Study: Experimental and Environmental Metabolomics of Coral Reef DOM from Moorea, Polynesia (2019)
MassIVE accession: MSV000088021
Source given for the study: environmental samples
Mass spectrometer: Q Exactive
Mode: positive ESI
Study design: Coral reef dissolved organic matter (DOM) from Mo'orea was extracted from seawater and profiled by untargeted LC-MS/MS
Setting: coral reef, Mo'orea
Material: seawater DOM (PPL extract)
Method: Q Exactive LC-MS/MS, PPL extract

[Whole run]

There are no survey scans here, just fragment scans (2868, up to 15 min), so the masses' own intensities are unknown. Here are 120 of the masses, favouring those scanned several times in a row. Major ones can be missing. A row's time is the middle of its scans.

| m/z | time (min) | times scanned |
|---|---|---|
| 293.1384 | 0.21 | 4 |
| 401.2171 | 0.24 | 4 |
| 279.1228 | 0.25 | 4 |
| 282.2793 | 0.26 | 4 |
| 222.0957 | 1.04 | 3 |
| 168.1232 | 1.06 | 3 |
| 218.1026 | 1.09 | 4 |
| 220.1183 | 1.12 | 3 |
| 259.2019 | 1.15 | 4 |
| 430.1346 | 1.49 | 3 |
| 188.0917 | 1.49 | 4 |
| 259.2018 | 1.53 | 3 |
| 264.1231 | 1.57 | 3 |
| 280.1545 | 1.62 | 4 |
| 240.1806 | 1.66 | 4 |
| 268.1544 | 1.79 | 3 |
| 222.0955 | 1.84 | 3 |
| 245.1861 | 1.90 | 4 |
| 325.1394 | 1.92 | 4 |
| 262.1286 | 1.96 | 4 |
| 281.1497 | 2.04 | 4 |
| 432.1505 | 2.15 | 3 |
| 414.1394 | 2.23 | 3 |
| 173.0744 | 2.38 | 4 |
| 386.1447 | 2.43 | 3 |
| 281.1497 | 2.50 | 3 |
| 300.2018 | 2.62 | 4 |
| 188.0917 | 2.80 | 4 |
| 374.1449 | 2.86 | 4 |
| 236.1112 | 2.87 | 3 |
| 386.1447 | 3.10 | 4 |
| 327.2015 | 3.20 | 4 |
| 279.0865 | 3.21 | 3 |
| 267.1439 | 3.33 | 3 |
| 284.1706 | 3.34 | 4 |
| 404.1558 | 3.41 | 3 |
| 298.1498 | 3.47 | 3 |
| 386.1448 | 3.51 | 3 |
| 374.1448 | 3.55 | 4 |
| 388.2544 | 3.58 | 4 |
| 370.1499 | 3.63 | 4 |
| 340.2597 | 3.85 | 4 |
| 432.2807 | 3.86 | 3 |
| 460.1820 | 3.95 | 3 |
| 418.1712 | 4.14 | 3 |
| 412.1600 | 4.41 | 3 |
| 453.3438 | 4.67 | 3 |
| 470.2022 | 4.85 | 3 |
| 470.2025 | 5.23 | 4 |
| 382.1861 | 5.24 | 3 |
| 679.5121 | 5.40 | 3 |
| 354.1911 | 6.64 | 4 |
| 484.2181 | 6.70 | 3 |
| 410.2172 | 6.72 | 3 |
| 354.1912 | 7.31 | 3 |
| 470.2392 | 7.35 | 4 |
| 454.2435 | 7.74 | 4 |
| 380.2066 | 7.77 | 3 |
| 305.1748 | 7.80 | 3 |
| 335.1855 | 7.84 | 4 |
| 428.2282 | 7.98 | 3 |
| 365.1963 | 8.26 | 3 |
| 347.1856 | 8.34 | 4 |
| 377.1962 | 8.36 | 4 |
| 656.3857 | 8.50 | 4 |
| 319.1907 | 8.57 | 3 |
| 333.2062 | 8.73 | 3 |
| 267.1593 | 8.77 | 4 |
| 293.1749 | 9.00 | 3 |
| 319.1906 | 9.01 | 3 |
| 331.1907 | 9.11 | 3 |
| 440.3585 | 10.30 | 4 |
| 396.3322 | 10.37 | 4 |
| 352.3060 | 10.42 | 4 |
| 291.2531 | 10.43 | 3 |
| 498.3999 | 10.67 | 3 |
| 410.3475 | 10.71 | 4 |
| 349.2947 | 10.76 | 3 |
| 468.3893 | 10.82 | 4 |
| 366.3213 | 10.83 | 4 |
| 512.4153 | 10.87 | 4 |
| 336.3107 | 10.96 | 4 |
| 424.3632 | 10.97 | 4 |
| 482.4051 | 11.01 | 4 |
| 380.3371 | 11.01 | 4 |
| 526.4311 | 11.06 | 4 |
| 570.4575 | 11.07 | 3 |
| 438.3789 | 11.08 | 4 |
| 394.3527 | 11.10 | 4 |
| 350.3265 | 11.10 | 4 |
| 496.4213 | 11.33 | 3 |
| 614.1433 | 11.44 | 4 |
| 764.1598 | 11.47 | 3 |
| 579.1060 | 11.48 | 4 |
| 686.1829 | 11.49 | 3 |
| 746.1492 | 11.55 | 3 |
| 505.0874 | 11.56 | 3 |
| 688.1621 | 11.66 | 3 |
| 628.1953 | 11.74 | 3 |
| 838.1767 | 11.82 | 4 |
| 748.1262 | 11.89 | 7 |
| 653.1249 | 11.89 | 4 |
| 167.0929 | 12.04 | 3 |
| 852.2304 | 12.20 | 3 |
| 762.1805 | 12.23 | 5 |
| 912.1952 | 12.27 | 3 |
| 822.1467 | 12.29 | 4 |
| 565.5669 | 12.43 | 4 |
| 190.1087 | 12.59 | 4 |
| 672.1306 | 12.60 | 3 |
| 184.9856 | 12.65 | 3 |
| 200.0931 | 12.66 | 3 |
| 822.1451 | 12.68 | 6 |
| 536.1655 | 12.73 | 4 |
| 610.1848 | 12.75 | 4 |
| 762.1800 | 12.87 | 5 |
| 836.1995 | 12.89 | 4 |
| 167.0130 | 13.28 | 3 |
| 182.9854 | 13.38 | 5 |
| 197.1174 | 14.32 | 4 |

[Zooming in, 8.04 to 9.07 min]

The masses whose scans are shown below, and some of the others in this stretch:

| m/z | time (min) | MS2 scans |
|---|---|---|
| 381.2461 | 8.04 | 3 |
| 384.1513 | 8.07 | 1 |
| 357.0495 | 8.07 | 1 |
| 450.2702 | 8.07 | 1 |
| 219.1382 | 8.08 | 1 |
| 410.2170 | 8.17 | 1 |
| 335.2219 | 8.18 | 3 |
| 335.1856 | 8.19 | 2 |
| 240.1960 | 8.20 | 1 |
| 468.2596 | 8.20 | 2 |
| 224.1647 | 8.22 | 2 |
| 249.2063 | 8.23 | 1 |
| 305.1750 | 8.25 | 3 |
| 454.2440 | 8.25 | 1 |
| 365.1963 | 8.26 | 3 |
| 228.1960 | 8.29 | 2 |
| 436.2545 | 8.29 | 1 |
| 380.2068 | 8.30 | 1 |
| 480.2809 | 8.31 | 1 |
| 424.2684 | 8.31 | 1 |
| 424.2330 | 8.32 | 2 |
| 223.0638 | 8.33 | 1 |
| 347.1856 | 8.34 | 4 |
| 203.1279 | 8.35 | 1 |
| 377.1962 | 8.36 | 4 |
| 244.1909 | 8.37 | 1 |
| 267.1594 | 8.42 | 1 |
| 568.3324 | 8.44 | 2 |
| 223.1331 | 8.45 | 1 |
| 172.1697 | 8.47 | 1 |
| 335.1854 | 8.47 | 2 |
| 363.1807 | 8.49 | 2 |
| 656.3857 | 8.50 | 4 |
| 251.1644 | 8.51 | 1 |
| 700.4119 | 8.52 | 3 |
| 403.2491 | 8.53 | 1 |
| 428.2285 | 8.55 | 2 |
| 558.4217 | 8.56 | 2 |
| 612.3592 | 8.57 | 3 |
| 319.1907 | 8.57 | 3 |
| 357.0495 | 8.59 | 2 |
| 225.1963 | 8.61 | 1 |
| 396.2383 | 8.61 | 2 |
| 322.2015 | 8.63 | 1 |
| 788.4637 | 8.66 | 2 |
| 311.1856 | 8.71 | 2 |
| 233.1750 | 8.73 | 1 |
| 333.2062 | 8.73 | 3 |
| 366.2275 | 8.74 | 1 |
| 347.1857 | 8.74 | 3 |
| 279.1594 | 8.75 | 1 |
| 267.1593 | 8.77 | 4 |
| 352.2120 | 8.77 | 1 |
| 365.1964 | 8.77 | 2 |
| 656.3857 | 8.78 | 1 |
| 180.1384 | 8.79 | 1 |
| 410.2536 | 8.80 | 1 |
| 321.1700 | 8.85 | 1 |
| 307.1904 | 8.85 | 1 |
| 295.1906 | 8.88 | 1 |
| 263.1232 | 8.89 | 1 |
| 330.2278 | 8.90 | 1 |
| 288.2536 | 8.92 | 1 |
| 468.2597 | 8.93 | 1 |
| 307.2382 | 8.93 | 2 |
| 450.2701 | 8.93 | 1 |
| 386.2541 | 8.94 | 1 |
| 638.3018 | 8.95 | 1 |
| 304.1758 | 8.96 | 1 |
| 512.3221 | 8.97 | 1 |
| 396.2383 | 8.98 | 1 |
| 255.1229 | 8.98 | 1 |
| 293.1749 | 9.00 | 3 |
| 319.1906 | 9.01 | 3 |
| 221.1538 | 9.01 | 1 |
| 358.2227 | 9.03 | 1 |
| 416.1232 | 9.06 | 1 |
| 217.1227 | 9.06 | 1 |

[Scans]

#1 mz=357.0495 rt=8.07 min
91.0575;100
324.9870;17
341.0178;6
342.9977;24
Formula candidates: C15H18ClN2O2S2+ 0.10.

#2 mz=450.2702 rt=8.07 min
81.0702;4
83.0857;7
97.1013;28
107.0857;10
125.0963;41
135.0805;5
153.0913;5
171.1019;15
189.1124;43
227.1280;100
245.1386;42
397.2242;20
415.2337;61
Tentative composition C21H40NO9+.
Fragment ions: 415.2337 C21H35O8+ (H2O + NH3 lost); 245.1386 C12H21O5+; 227.1280 C12H19O4+; 189.1124 C9H17O4+; 171.1019 C9H15O3+; 153.0913 C9H13O2+; 135.0805 C9H11O+; 125.0963 C8H13O+; 107.0857 C8H11+; 97.1013 C7H13+; 83.0857 C6H11+; 81.0702 C6H9+

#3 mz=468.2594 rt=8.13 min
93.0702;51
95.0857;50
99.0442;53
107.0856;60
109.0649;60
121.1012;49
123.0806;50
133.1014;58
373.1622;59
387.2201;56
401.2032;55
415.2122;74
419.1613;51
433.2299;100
Composition C24H38NO8+; not identified further. (p = 0.97).
Fragment ions: 415.2122 C24H31O6+ (2 H2O + NH3 lost); 401.2032 C19H31NO8+•; 133.1014 C10H13+; 123.0806 C8H11O+; 121.1012 C9H13+; 109.0649 C7H9O+; 107.0856 C8H11+; 99.0442 C5H7O2+; 95.0857 C7H11+; 93.0702 C7H9+

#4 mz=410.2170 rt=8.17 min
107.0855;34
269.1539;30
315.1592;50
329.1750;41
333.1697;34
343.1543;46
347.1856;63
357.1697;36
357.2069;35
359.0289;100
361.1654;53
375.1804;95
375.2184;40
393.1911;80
C21H32NO7+; most likely C21H28O7 as [M+NH4]+. No structure assigned. (p = 0.96).
Fragment ions: 393.1911 C21H29O7+ (NH3 lost); 375.1804 C21H27O6+ (H2O + NH3 lost); 361.1654 C20H25O6+; 357.1697 C21H25O5+ (2 H2O + NH3 lost); 347.1856 C20H27O5+ (CH5NO2 lost); 343.1543 C20H23O5+; 333.1697 C19H25O5+ (C2H7NO2 lost); 329.1750 C20H25O4+; 315.1592 C19H23O4+; 269.1539 C18H21O2+; 107.0855 C8H11+

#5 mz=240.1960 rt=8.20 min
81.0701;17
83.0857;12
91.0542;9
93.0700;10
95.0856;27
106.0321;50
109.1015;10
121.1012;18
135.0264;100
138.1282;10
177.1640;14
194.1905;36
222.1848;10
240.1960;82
Composition C14H26NO2+; not identified further. This scan alone may not settle the call.

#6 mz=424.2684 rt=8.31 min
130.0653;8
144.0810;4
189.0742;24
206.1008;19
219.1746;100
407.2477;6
Tentative composition C21H39NNaO6+. Another ion of the same compound would help confirm this. (p = 0.70).
Fragment ions: 219.1746 C15H23O+; 189.0742 C6H14NaO5+; 144.0810 C10H10N+; 130.0653 C9H8N+

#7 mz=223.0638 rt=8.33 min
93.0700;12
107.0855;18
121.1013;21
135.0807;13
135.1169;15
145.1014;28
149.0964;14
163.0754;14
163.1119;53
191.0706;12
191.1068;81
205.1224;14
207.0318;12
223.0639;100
Low-mass fragments fit 135.0807 C9H11O+, 107.0855 C8H11+, 93.0700 C7H9+.

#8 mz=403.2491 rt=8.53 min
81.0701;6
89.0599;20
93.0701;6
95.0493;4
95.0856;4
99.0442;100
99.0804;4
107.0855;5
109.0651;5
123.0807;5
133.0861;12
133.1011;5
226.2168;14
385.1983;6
Formula candidates: C24H35O5+ 0.82. If C24H35O5+: assigned product ions: 133.1011 C10H13+, 123.0807 C8H11O+, 109.0651 C7H9O+, 107.0855 C8H11+, 99.0804 C6H11O+, 99.0442 C5H7O2+, 95.0856 C7H11+, 95.0493 C6H7O+, 93.0701 C7H9+, 81.0701 C6H9+.

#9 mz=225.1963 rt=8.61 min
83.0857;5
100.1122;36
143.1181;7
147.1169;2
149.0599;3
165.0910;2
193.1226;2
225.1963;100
Likely Dicyclohexylurea, O=C(NC1CCCCC1)NC1CCCCC1 (C13H24N2O, [M+H]+). (p = 0.71). Class: Organic carbonic acids and derivatives.
Chance of each structure for C13H24N2O [M+H]+: Dicyclohexylurea, O=C(NC1CCCCC1)NC1CCCCC1 0.71; not listed 0.29
Fragment ions: 225.1963 precursor; 147.1169 C11H15+; 143.1181 C7H15N2O+ from *NC(=O)NC1CCCCC1; 100.1122 C6H14N+ from *NC1CCCCC1; 83.0857 C6H11+ from *C1CCCCC1

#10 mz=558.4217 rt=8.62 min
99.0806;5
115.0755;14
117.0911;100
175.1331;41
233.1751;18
Tentatively PPG (9), CC(O)COC(C)COC(C)COC(C)COC(C)COC(C)COC(C)COC(C)COC(C)CO (C27H56O10, [M+NH4]+). (p = 0.66). Class: Organooxygen compounds.
Chance of each structure for C27H56O10 [M+NH4]+: PPG (9), CC(O)COC(C)COC(C)COC(C)COC(C)COC(C)COC(C)COC(C)COC(C)CO 0.66; not listed 0.34
Fragment ions: 233.1751 C12H25O4+; 175.1331 C9H19O3+; 117.0911 C6H13O2+; 115.0755 C6H11O2+; 99.0806 C6H11O+

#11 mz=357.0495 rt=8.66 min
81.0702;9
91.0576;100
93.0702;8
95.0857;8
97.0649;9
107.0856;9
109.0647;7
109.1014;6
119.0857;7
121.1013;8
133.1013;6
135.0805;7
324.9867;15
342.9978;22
Formula candidates: C15H18ClN2O2S2+ 0.84. The first would be C15H17ClN2O2S2 as [M+H]+. If C15H18ClN2O2S2+: fragment formulas: 135.0805 C9H11O+, 133.1013 C10H13+, 121.1013 C9H13+, 119.0857 C9H11+, 109.1014 C8H13+, 109.0647 C7H9O+, 107.0856 C8H11+, 97.0649 C6H9O+, 95.0857 C7H11+, 93.0702 C7H9+, 91.0576 C4H11S+, 81.0702 C6H9+.

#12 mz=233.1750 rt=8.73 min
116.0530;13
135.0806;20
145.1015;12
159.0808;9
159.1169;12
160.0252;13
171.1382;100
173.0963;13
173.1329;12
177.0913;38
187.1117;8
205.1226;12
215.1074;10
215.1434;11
C12H25O4+; most likely C12H24O4 as [M+H]+. No structure assigned. (p = 0.97).
Fragment ions: 171.1382 C10H19O2+ (C2H6O2 lost); 145.1015 C11H13+; 135.0806 C9H11O+

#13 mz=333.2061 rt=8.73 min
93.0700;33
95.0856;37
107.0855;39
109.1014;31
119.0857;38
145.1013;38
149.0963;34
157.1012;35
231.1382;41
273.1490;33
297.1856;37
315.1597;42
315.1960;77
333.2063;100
Composition C20H29O4+; not identified further. (p = 1.00).
Fragment ions: 333.2063 precursor; 315.1960 C20H27O3+ (H2O lost); 297.1856 C20H25O2+ (2 H2O lost); 273.1490 C17H21O3+ (C3H8O lost); 231.1382 C15H19O2+ (C5H10O2 lost); 157.1012 C12H13+ (C8H16O4 lost); 149.0963 C10H13O+ (C10H16O3 lost); 145.1013 C11H13+ (C9H16O4 lost); 119.0857 C9H11+; 109.1014 C8H13+; 107.0855 C8H11+; 95.0856 C7H11+; 93.0700 C7H9+

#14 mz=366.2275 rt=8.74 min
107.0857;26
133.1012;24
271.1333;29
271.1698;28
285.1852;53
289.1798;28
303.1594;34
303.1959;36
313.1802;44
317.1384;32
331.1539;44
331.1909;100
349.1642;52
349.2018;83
C20H32NO5+; most likely C20H28O5 as [M+NH4]+. No structure assigned. (p = 0.97).
Fragment ions: 349.2018 C20H29O5+ (NH3 lost); 331.1909 C20H27O4+ (H2O + NH3 lost); 313.1802 C20H25O3+ (2 H2O + NH3 lost); 303.1959 C19H27O3+ (CH5NO2 lost); 303.1594 C18H23O4+; 289.1798 C18H25O3+ (C2H7NO2 lost); 285.1852 C19H25O2+; 271.1698 C18H23O2+; 271.1333 C17H19O3+; 133.1012 C10H13+; 107.0857 C8H11+

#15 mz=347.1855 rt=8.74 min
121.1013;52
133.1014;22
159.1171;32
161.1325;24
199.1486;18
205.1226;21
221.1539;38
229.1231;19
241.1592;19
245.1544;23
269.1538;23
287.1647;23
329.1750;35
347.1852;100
Composition C20H27O5+; not identified further. (p = 1.00).
Fragment ions: 347.1852 precursor; 329.1750 C20H25O4+ (H2O lost); 287.1647 C18H23O3+ (C2H4O2 lost); 269.1538 C18H21O2+ (C2H6O3 lost); 245.1544 C16H21O2+ (C4H6O3 lost); 241.1592 C17H21O+ (C3H6O4 lost); 229.1231 C15H17O2+ (C5H10O3 lost); 221.1539 C14H21O2+ (C6H6O3 lost); 205.1226 C13H17O2+ (C7H10O3 lost); 199.1486 C15H19+ (C5H8O5 lost); 161.1325 C12H17+ (C8H10O5 lost); 159.1171 C12H15+ (C8H12O5 lost); 133.1014 C10H13+; 121.1013 C9H13+

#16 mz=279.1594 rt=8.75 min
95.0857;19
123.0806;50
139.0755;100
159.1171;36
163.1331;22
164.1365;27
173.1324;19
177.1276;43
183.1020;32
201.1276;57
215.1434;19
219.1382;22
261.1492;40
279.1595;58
Composition C16H23O4+; not identified further. (p = 1.00).
Fragment ions: 279.1595 precursor; 261.1492 C16H21O3+ (H2O lost); 219.1382 C14H19O2+ (C2H4O2 lost); 215.1434 C15H19O+ (CH2O2 + H2O lost); 201.1276 C14H17O+ (C2H6O3 lost); 183.1020 C10H15O3+ (C6H8O lost); 177.1276 C12H17O+ (C4H6O3 lost); 173.1324 C13H17+ (C3H6O4 lost); 163.1331 C8H19O3+ (C8H4O lost); 159.1171 C12H15+ (C4H8O4 lost); 139.0755 C8H11O2+ (C8H12O2 lost); 123.0806 C8H11O+ (C8H12O3 lost); 95.0857 C7H11+ (C9H12O4 lost)

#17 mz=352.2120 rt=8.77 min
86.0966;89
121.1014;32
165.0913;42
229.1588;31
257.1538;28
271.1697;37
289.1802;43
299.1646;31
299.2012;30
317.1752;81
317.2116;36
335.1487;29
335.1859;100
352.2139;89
Composition C19H30NO5+; not identified further. (p = 1.00).
Fragment ions: 352.2139 precursor; 335.1859 C19H27O5+ (NH3 lost); 317.1752 C19H25O4+ (H2O + NH3 lost); 299.1646 C19H23O3+ (2 H2O + NH3 lost); 289.1802 C18H25O3+ (CH5NO2 lost); 271.1697 C18H23O2+; 257.1538 C17H21O2+; 229.1588 C16H21O+ (C3H9NO4 lost); 165.0913 C10H13O2+ (C9H17NO3 lost); 121.1014 C9H13+

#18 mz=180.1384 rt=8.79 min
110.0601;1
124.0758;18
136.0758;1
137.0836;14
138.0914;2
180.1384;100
Composition C11H18NO+; not identified further. (p = 1.00).
Fragment ions: 180.1384 precursor; 138.0914 C8H12NO+ (C3H6 lost); 137.0836 C8H11NO+•; 136.0758 C8H10NO+ (C3H8 lost); 124.0758 C7H10NO+ (C4H8 lost); 110.0601 C6H8NO+ (C5H10 lost)

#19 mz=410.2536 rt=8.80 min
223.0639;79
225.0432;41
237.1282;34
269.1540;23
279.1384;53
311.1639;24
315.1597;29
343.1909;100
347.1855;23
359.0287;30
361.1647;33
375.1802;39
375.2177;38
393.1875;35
C22H36NO6+; most likely C22H32O6 as [M+NH4]+. No structure assigned. (p = 0.78).
Chance of each structure for C22H32O6 [M+NH4]+: Nigakilactone B, COC1=CC(C)C2CC3OC(=O)CC4C(C)C(OC)C(O)C(C2(C)C1=O)C34C 0.25; not listed 0.75
Fragment ions: 375.2177 C22H31O5+ (H2O + NH3 lost); 347.1855 C20H27O5+; 343.1909 C21H27O4+; 315.1597 C19H23O4+; 311.1639 C20H23O3+; 279.1384 C19H19O2+

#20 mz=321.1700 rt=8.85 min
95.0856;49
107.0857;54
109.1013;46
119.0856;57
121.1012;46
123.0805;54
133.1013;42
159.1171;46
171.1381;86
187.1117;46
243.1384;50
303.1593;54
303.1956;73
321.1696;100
C18H25O5+; most likely C18H24O5 as [M+H]+. No structure assigned. (p = 0.82).
Fragment ions: 321.1696 precursor; 303.1593 C18H23O4+ (H2O lost); 243.1384 C16H19O2+ (C2H6O3 lost); 187.1117 C13H15O+ (C5H10O4 lost); 171.1381 C10H19O2+ (C8H6O3 lost); 159.1171 C12H15+ (C6H10O5 lost); 133.1013 C10H13+ (C8H12O5 lost); 123.0805 C8H11O+ (C10H14O4 lost); 121.1012 C9H13+; 119.0856 C9H11+; 109.1013 C8H13+; 107.0857 C8H11+; 95.0856 C7H11+

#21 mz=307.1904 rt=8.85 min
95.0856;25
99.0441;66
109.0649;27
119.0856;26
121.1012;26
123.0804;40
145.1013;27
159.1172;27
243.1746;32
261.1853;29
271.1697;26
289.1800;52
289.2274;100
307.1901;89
Composition C18H27O4+; not identified further. (p = 1.00).
Fragment ions: 307.1901 precursor; 289.1800 C18H25O3+ (H2O lost); 271.1697 C18H23O2+ (2 H2O lost); 261.1853 C17H25O2+ (CH2O2 lost); 243.1746 C17H23O+ (CH2O2 + H2O lost); 159.1172 C12H15+ (C6H12O4 lost); 145.1013 C11H13+ (C7H14O4 lost); 123.0804 C8H11O+ (C10H16O3 lost); 121.1012 C9H13+ (C9H14O4 lost); 119.0856 C9H11+ (C9H16O4 lost); 109.0649 C7H9O+ (C11H18O3 lost); 99.0441 C5H7O2+; 95.0856 C7H11+

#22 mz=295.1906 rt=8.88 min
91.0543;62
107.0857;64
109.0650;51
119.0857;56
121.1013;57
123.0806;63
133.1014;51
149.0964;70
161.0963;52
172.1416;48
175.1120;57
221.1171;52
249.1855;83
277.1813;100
Composition C17H27O4+; not identified further. (p = 0.99).
Fragment ions: 249.1855 C16H25O2+ (CH2O2 lost); 221.1171 C13H17O3+ (C4H10O lost); 175.1120 C12H15O+ (C5H12O3 lost); 161.0963 C11H13O+ (C6H14O3 lost); 149.0964 C10H13O+ (C7H14O3 lost); 133.1014 C10H13+ (C7H14O4 lost); 123.0806 C8H11O+ (C9H16O3 lost); 121.1013 C9H13+ (C8H14O4 lost); 119.0857 C9H11+ (C8H16O4 lost); 109.0650 C7H9O+ (C10H18O3 lost); 107.0857 C8H11+ (C9H16O4 lost); 91.0543 C7H7+

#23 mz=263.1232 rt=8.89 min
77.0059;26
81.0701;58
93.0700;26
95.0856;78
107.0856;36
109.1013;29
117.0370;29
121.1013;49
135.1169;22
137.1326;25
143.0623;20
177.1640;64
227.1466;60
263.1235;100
Tentative composition C13H24ClOS+. (p = 0.53).
Fragment ions: 263.1235 precursor; 227.1466 C13H23OS+ (HCl lost); 177.1640 C13H21+; 143.0623 C8H12Cl+ (C5H12OS lost); 137.1326 C10H17+ (C3H7ClOS lost); 135.1169 C10H15+; 121.1013 C9H13+; 117.0370 C5H9OS+ (C8H15Cl lost); 109.1013 C8H13+ (C5H11ClOS lost); 107.0856 C8H11+; 95.0856 C7H11+ (C6H13ClOS lost); 93.0700 C7H9+; 81.0701 C6H9+ (C7H15ClOS lost); 77.0059 C2H5OS+ (C11H19Cl lost)

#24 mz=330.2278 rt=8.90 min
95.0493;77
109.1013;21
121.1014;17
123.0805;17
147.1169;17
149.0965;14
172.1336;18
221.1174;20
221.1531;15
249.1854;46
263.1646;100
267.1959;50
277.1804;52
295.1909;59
C17H32NO5+; most likely C17H28O5 as [M+NH4]+. No structure assigned. (p = 0.99).
Fragment ions: 295.1909 C17H27O4+ (H2O + NH3 lost); 277.1804 C17H25O3+ (2 H2O + NH3 lost); 267.1959 C16H27O3+ (CH5NO2 lost); 263.1646 C16H23O3+; 249.1854 C16H25O2+; 221.1531 C14H21O2+; 172.1336 C9H18NO2+ (C8H14O3 lost); 149.0965 C10H13O+; 147.1169 C11H15+; 123.0805 C8H11O+; 121.1014 C9H13+; 109.1013 C8H13+; 95.0493 C6H7O+

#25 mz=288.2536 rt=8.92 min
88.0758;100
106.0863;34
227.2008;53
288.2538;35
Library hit: Lauryl diethanolamide; C16H33NO3; [M+H]+; CCCCCCCCCCCC(=O)N(CCO)CCO. Chain isomers are possible. Class: Fatty Acyls.
Fragment ions: 288.2538 precursor; 227.2008 C14H27O2+ (C2H7NO lost); 106.0863 C4H12NO2+ (C12H22O lost); 88.0758 C4H10NO+

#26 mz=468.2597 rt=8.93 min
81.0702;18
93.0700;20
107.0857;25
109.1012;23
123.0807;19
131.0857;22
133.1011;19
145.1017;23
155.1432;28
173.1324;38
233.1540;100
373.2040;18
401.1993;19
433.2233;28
C24H38NO8+; most likely C24H34O8 as [M+NH4]+. No structure assigned. (p = 0.97).
Fragment ions: 433.2233 C24H33O7+ (H2O + NH3 lost); 233.1540 C15H21O2+; 173.1324 C13H17+; 155.1432 C10H19O+; 145.1017 C11H13+; 133.1011 C10H13+; 131.0857 C10H11+; 123.0807 C8H11O+; 109.1012 C8H13+; 107.0857 C8H11+; 93.0700 C7H9+; 81.0702 C6H9+

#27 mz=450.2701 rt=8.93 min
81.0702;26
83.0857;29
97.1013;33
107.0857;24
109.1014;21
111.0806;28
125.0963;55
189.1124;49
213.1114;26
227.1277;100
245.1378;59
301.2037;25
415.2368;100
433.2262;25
Composition C21H40NO9+; not identified further. (p = 1.00).
Fragment ions: 301.2037 C19H27NO2+•; 245.1378 C12H21O5+; 227.1277 C12H19O4+; 213.1114 C11H17O4+; 189.1124 C9H17O4+; 125.0963 C8H13O+; 111.0806 C7H11O+; 109.1014 C8H13+; 107.0857 C8H11+; 97.1013 C7H13+; 83.0857 C6H11+; 81.0702 C6H9+

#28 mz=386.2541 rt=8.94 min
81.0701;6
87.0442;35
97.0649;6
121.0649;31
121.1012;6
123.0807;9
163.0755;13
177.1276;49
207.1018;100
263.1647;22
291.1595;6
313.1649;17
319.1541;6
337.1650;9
Likely Cc1cc(CCC(=O)OCCOCCOCCO)cc(C(C)(C)C)c1O (C20H32O6, [M+NH4]+). (p = 0.76). Class: Benzene and substituted derivatives.
Chance of each structure for C20H32O6 [M+NH4]+: Cc1cc(CCC(=O)OCCOCCOCCO)cc(C(C)(C)C)c1O 0.76; not listed 0.24
Fragment ions: 313.1649 C16H25O6+ from *c1cc(CCC(=O)OCCOCCOCCO)cc(C)c1O; 291.1595 C17H23O4+; 207.1018 C12H15O3+; 177.1276 C12H17O+ from *Cc1cc(C)c(O)c(C(C)(C)C)c1; 163.0755 C10H11O2+; 123.0807 C8H11O+; 121.1012 C9H13+; 121.0649 C8H9O+; 97.0649 C6H9O+; 87.0442 C4H7O2+; 81.0701 C6H9+

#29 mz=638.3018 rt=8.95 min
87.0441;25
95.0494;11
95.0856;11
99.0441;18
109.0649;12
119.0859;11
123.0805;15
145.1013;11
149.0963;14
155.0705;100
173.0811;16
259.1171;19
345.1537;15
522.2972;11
Tentatively CC(O)CC(=O)OC(C)CC(=O)OC(C)CC(=O)OC(C)CC(=O)OC(C)CC(=O)OC(C)CC(=O)OC(C)CC(=O)O (C28H44O15, [M+NH4]+). (p = 0.64). Class: Carboxylic acids and derivatives. This scan alone may not settle the call.
Chance of each structure for C28H44O15 [M+NH4]+: CC(O)CC(=O)OC(C)CC(=O)OC(C)CC(=O)OC(C)CC(=O)OC(C)CC(=O)OC(C)CC(=O)OC(C)CC(=O)O 0.64; not listed 0.36
Fragment ions: 345.1537 C16H25O8+; 259.1171 C12H19O6+; 173.0811 C8H13O4+; 155.0705 C8H11O3+; 149.0963 C10H13O+; 145.1013 C11H13+; 123.0805 C8H11O+; 119.0859 C9H11+; 109.0649 C7H9O+; 99.0441 C5H7O2+; 95.0856 C7H11+; 95.0494 C6H7O+; 87.0441 C4H7O2+

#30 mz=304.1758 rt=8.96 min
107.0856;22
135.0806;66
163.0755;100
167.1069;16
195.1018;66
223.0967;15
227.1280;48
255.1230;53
C14H26NO6+; most likely C14H22O6 as [M+NH4]+. No structure assigned. (p = 0.99).
Fragment ions: 255.1230 C13H19O5+; 227.1280 C12H19O4+ (C2H7NO2 lost); 223.0967 C12H15O4+; 195.1018 C11H15O3+; 167.1069 C10H15O2+ (C4H11NO4 lost); 163.0755 C10H11O2+; 135.0806 C9H11O+; 107.0856 C8H11+ (C6H15NO6 lost)

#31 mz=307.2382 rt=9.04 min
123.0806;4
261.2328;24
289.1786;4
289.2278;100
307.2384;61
C18H31N2O2+; most likely C18H30N2O2 as [M+H]+. No structure assigned. (p = 0.72).
Fragment ions: 307.2384 precursor; 289.2278 C18H29N2O+ (H2O lost); 261.2328 C17H29N2+ (CH2O2 lost); 123.0806 C8H11O+ (C10H20N2O lost)

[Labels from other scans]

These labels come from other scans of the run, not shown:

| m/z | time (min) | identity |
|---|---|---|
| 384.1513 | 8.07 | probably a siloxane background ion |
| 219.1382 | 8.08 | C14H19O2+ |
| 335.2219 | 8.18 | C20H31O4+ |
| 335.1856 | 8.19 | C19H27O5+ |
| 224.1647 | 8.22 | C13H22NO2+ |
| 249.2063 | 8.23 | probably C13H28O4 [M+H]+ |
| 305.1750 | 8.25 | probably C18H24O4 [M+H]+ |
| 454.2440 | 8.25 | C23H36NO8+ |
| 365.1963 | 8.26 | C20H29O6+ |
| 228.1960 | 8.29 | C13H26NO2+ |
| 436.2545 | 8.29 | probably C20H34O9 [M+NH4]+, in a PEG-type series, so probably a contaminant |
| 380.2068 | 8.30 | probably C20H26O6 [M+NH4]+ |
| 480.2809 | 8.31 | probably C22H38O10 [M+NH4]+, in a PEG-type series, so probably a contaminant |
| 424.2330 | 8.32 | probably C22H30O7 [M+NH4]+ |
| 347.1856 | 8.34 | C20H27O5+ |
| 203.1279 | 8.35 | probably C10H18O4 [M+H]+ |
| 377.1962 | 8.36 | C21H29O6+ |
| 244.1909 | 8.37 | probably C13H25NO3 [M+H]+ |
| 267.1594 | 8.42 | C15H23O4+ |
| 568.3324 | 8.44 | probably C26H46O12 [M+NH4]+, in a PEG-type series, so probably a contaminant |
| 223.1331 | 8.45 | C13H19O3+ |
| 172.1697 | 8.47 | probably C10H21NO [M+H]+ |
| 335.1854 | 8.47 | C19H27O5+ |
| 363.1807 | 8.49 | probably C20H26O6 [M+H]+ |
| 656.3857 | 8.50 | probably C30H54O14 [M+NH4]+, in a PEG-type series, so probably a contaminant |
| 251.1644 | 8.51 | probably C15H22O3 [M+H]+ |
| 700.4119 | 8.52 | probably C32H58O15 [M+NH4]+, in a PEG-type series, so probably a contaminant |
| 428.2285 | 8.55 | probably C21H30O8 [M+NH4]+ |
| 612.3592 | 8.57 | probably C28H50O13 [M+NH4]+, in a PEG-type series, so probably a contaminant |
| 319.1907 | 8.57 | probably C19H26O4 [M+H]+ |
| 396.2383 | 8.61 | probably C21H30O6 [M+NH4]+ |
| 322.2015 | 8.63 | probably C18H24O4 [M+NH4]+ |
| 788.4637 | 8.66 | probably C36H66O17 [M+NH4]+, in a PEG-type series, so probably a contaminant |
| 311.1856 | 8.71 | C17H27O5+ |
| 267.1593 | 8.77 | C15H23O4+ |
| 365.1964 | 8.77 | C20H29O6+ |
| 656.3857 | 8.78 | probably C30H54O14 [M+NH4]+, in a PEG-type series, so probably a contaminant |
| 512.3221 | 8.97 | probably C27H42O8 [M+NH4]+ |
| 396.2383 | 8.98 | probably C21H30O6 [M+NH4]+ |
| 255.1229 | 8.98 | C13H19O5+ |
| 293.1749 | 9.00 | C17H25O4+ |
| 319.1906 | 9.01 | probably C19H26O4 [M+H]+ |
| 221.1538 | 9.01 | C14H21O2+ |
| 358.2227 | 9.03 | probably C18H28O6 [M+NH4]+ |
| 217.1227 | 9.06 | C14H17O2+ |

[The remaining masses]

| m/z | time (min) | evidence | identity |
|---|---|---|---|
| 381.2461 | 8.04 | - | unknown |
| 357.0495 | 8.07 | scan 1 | unknown |
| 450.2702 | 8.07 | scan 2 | tentatively C21H40NO9+ |
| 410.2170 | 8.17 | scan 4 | probably C21H28O7 [M+NH4]+ |
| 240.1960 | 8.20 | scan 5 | probably C14H26NO2+ |
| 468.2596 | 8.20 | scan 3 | C24H38NO8+ |
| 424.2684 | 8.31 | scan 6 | tentatively C21H39NNaO6+ |
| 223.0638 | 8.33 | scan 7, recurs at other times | unknown (perhaps background, or a peak's tail) |
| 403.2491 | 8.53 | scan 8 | unknown |
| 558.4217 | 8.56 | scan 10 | tentatively PPG (9), C27H56O10 [M+NH4]+, usually a lab contaminant |
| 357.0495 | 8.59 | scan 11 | unknown |
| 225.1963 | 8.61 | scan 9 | likely Dicyclohexylurea, C13H24N2O [M+H]+, usually a lab contaminant |
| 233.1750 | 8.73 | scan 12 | probably C12H24O4 [M+H]+ |
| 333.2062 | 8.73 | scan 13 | C20H29O4+ |
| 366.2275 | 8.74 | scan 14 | probably C20H28O5 [M+NH4]+ |
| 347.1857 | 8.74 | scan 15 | C20H27O5+ |
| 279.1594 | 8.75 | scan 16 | C16H23O4+ |
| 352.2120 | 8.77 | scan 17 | C19H30NO5+ |
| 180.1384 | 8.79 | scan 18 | C11H18NO+ |
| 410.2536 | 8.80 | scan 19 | probably C22H32O6 [M+NH4]+ |
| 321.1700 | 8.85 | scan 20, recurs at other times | probably C18H24O5 [M+H]+ (perhaps background, or a peak's tail) |
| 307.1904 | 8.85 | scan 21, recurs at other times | C18H27O4+ (perhaps background, or a peak's tail) |
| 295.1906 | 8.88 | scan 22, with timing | probably [M+H-H2O]+ of the molecule that gives 330.2278 (C17H28O5) |
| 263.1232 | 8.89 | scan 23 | tentatively C13H24ClOS+ |
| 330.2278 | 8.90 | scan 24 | probably C17H28O5 [M+NH4]+ |
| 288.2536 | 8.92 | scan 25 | putatively Lauryl diethanolamide or an isomer, C16H33NO3 [M+H]+, usually a lab contaminant |
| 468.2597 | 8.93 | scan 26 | probably C24H34O8 [M+NH4]+ |
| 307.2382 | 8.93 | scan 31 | probably C18H30N2O2 [M+H]+ |
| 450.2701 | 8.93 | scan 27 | C21H40NO9+ |
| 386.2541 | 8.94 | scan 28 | likely Cc1cc(CCC(=O)OCCOCCOCCO)cc(C(C)(C)C)c1O, C20H32O6 [M+NH4]+, usually a lab contaminant |
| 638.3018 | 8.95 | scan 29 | tentatively CC(O)CC(=O)OC(C)CC(=O)OC(C)CC(=O)OC(C)CC(=O)OC(C)CC(=O)OC(C)CC(=O)OC(C)CC(=O)O, C28H44O15 [M+NH4]+, usually a lab contaminant |
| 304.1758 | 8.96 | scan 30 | probably C14H22O6 [M+NH4]+ |
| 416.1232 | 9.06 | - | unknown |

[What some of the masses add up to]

- At 8.90 min, 2 masses probably come from one molecule, C17H28O5: 330.2278 [M+NH4]+ and 295.1906 [M+H-H2O]+.